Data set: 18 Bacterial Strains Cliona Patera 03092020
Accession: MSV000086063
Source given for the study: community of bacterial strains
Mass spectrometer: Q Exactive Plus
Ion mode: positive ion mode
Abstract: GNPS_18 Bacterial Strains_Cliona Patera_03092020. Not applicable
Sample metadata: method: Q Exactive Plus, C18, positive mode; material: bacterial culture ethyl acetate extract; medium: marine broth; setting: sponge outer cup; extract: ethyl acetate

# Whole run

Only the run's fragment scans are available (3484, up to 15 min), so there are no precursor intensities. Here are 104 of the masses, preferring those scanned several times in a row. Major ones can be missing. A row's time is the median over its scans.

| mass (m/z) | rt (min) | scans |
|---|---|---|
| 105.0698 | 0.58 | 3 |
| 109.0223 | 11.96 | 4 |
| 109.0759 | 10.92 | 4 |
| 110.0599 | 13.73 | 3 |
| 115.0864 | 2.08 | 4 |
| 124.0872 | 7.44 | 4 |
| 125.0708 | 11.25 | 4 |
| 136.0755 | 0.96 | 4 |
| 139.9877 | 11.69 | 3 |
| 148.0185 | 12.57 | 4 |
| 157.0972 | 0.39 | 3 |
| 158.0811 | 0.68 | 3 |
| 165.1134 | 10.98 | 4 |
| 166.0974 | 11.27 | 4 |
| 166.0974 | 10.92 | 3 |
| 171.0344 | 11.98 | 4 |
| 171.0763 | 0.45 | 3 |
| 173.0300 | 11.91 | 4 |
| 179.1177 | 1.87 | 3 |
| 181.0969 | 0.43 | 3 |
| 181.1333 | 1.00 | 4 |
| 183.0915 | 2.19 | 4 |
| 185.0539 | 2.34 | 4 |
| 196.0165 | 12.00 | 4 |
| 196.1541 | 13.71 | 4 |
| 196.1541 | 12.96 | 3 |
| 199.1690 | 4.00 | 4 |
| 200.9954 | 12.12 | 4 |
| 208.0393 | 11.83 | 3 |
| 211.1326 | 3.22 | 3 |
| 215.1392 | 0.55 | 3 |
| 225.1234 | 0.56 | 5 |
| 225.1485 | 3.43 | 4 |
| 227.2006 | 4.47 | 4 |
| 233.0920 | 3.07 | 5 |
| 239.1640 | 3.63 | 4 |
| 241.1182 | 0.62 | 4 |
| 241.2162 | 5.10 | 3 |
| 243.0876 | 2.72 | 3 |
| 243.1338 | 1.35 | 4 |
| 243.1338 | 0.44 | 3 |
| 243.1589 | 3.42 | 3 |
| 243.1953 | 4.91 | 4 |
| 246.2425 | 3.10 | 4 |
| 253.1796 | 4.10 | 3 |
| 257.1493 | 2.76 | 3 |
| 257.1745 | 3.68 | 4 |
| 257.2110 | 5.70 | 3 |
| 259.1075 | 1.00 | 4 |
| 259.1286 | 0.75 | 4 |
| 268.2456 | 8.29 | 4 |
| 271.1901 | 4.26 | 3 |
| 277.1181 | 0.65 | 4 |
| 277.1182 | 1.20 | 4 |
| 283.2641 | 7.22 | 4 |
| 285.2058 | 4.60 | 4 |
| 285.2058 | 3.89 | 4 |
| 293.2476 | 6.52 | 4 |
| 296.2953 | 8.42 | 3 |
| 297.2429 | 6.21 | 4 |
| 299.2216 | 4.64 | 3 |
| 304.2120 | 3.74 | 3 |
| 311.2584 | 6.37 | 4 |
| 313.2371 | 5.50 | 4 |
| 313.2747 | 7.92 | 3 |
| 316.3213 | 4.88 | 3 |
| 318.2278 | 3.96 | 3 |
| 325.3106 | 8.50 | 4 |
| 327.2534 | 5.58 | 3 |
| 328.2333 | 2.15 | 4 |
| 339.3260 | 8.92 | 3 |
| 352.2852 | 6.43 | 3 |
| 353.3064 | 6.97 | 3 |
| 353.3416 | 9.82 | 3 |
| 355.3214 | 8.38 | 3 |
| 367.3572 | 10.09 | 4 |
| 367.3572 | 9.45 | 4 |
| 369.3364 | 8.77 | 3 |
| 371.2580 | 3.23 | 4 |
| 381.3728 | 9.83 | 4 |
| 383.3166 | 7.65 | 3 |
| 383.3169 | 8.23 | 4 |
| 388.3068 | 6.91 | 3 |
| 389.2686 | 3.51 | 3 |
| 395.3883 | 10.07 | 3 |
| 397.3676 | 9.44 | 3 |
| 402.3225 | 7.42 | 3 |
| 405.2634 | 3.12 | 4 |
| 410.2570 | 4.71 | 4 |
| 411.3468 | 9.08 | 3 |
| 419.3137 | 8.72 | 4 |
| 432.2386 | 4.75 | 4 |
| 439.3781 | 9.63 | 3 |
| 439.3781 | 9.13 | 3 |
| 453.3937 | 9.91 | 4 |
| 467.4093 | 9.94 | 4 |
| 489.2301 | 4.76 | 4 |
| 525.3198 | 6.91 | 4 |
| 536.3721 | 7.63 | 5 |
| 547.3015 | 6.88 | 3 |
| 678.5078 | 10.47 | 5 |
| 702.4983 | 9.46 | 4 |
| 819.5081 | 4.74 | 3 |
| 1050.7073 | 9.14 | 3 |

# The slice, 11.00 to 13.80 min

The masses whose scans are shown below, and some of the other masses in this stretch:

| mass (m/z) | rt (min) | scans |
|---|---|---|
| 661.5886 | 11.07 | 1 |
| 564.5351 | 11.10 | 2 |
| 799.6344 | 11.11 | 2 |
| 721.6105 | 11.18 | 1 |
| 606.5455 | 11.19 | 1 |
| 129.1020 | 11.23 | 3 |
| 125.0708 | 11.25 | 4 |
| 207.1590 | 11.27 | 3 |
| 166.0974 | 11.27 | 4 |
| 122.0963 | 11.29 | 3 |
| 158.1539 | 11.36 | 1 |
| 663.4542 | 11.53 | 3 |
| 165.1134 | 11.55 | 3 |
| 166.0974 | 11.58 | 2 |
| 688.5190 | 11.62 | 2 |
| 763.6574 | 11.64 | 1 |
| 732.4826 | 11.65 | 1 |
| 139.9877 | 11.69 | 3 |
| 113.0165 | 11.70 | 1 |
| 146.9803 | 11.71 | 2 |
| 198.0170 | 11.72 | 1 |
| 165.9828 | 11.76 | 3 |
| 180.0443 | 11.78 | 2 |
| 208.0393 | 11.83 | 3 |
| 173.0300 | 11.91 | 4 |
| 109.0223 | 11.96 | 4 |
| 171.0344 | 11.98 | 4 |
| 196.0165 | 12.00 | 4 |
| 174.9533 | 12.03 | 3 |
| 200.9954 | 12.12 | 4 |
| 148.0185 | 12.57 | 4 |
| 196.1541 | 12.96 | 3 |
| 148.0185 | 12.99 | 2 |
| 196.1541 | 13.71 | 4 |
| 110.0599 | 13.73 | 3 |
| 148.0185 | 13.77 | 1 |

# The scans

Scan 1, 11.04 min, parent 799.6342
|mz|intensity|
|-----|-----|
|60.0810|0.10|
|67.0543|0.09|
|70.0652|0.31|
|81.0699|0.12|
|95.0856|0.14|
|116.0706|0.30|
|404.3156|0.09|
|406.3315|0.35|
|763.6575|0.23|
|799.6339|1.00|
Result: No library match. No confident formula. Mass differences fit HCl to 763.6575. Small ions: 116.0706 C5H10NO2+, 95.0856 C7H11+, 81.0699 C6H9+, 70.0652 C4H8N+, 67.0543 C5H7+, 60.0810 C3H10N+. Commonly read as 70.0652 (proline immonium), though other structures fit.

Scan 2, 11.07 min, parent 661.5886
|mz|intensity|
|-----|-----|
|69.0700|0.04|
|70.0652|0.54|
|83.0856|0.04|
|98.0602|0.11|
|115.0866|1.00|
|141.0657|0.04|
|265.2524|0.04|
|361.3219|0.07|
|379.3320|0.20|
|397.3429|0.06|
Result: Likely formula C41H76N2O4 ([M+H]+, ion C41H77N2O4+). Estimated probability 0.76.
Candidates for C41H76N2O4 [M+H]+, with the chance of each: CCCCCCCCC=CCCCCCCCC(=O)OC(CCCCCCCCCCCCCCC)CC(=O)NC1CCCNC1=O (in silico) (0.12); not listed (0.88)
Peak formulas, by exact mass: m/z 70.0652 C4H8N+; m/z 98.0602 C5H8NO+; m/z 115.0866 C5H11N2O+; m/z 361.3219 C23H41N2O+; m/z 379.3320 C23H43N2O2+; m/z 397.3429 C23H45N2O3+

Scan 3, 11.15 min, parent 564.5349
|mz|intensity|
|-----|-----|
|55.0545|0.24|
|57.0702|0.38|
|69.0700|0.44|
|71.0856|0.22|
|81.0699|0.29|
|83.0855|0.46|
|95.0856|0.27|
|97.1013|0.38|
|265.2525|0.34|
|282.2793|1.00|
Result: Likely formula C36H69NO3 ([M+H]+, ion C36H70NO3+). Estimated probability 0.81.
Peak formulas, by exact mass: m/z 55.0545 C4H7+; m/z 57.0702 C4H9+; m/z 69.0700 C5H9+; m/z 71.0856 C5H11+; m/z 81.0699 C6H9+; m/z 83.0855 C6H11+; m/z 95.0856 C7H11+; m/z 97.1013 C7H13+; m/z 265.2525 C18H33O+; m/z 282.2793 C18H36NO+

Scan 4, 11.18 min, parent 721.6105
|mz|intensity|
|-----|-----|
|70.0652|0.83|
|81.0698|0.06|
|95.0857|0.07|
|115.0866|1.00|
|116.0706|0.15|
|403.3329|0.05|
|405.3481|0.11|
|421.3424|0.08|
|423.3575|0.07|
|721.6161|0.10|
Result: Likely formula C43H80N2O6 ([M+H]+, ion C43H81N2O6+). Estimated probability 0.85.
Peak formulas, by exact mass: m/z 70.0652 C4H8N+; m/z 81.0698 C6H9+; m/z 95.0857 C7H11+; m/z 115.0866 C5H11N2O+; m/z 116.0706 C5H10NO2+; m/z 403.3329 C25H43N2O2+; m/z 405.3481 C25H45N2O2+; m/z 421.3424 C25H45N2O3+; m/z 423.3575 C25H47N2O3+; m/z 721.6161 C43H81N2O6+ precursor

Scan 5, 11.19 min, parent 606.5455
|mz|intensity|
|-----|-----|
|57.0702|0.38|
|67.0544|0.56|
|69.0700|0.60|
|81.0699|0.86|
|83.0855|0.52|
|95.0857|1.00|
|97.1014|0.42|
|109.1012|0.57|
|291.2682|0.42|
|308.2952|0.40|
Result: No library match. Candidate ion formulas, none certain: C38H72NO4+ 0.89. Top candidate: [M+NH4]+ of C38H68O4. If C38H72NO4+: assigned ions: 308.2952 C20H38NO+, 291.2682 C20H35O+, 109.1012 C8H13+, 97.1014 C7H13+, 95.0857 C7H11+, 83.0855 C6H11+, 81.0699 C6H9+, 69.0700 C5H9+, 67.0544 C5H7+, 57.0702 C4H9+.

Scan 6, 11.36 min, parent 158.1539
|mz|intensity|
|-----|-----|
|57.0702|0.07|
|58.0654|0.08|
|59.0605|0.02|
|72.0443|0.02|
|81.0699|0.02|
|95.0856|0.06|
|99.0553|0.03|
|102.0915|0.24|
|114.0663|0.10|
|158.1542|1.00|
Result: Likely formula C9H19NO ([M+H]+, ion C9H20NO+). Estimated probability 0.76.
Peak formulas, by exact mass: m/z 57.0702 C4H9+; m/z 58.0654 C3H8N+; m/z 72.0443 C3H6NO+ loss of C6H14; m/z 81.0699 C6H9+; m/z 95.0856 C7H11+; m/z 102.0915 C5H12NO+ loss of C4H8; m/z 158.1542 C9H20NO+ precursor

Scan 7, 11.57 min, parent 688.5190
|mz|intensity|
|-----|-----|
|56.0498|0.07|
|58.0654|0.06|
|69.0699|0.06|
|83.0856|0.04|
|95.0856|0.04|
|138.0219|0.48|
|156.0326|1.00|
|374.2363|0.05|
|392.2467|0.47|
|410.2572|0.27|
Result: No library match. Candidate ion formulas, none certain: C38H74NO7S+ 0.10. Small ions: 69.0699 C5H9+, 58.0654 C3H8N+, 56.0498 C3H6N+.

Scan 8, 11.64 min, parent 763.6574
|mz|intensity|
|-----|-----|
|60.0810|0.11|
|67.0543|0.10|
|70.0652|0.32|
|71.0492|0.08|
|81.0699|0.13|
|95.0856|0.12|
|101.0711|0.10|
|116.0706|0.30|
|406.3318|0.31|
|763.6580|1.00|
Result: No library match. No confident formula. Small ions: 116.0706 C5H10NO2+, 101.0711 C4H9N2O+, 95.0856 C7H11+, 81.0699 C6H9+, 71.0492 C4H7O+, 70.0652 C4H8N+, 67.0543 C5H7+, 60.0810 C3H10N+. Commonly read as 70.0652 (proline immonium), though other structures fit.

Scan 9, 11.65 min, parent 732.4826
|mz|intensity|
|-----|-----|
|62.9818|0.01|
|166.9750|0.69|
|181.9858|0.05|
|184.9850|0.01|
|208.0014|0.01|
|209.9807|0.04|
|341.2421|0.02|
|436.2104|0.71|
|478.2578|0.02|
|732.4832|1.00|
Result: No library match. Candidate ion formulas, none certain: C38H71NO10P+ 0.62. Top candidate: [M+H]+ of C38H70NO10P. If C38H71NO10P+: fragment formulas: 436.2104 C19H35NO8P+, 209.9807 C4H5NO7P+, 181.9858 C3H5NO6P+, 166.9750 C3H4O6P+.

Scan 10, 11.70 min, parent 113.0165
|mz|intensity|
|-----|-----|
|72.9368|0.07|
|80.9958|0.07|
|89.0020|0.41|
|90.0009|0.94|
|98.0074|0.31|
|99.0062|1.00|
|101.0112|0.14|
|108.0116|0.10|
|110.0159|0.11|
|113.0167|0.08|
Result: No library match. No confident formula.

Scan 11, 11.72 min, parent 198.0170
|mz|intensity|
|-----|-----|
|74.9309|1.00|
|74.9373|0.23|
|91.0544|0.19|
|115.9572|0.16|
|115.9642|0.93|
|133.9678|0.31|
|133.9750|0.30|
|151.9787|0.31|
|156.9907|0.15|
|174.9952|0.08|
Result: Likely inorganic or metal-containing ion. Estimated probability 0.80.

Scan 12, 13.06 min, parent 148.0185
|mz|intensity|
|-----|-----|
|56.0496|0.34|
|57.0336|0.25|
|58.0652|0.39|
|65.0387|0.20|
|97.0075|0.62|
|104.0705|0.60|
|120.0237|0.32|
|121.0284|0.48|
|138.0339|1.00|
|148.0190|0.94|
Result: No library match. No confident formula. Mass differences fit CO to 120.0237. Small ions: 57.0336 C3H5O+, 56.0496 C3H6N+.

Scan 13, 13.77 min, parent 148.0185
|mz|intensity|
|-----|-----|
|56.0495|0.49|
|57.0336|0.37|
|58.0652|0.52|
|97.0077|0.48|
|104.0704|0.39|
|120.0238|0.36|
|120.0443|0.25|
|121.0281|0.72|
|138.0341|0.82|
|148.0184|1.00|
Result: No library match. No confident formula. Mass differences fit CO to 120.0238. Small ions: 57.0336 C3H5O+, 56.0495 C3H6N+.

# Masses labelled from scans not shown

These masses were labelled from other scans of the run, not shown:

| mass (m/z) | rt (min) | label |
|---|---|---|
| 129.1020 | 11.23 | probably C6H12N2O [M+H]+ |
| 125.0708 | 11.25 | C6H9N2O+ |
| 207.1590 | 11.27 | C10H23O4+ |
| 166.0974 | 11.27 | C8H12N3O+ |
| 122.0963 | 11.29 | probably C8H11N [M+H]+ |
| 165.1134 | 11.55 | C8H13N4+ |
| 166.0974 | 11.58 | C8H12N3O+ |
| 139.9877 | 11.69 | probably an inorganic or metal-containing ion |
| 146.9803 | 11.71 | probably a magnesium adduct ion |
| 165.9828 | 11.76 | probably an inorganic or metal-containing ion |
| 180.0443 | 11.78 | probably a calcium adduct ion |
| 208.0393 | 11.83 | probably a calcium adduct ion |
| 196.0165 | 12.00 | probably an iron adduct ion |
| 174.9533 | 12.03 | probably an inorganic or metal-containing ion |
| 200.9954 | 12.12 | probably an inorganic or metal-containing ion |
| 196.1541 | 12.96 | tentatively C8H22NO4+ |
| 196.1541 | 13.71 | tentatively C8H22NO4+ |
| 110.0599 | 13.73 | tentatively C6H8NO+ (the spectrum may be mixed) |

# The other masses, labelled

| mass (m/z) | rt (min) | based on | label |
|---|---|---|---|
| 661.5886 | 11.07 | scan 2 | probably C41H76N2O4 [M+H]+ |
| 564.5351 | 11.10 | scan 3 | probably C36H69NO3 [M+H]+ |
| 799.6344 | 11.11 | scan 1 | not assigned |
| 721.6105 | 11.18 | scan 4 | probably C43H80N2O6 [M+H]+ |
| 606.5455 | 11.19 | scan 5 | not assigned |
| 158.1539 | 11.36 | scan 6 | probably C9H19NO [M+H]+ |
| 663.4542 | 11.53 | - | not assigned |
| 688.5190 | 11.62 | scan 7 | not assigned |
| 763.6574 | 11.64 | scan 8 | not assigned |
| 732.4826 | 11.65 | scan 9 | not assigned |
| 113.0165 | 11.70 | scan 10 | not assigned |
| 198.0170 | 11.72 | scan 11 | probably an inorganic or metal-containing ion |
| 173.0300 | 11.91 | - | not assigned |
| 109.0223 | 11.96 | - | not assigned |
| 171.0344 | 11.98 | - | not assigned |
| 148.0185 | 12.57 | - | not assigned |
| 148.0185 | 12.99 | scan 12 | not assigned |
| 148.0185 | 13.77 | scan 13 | not assigned |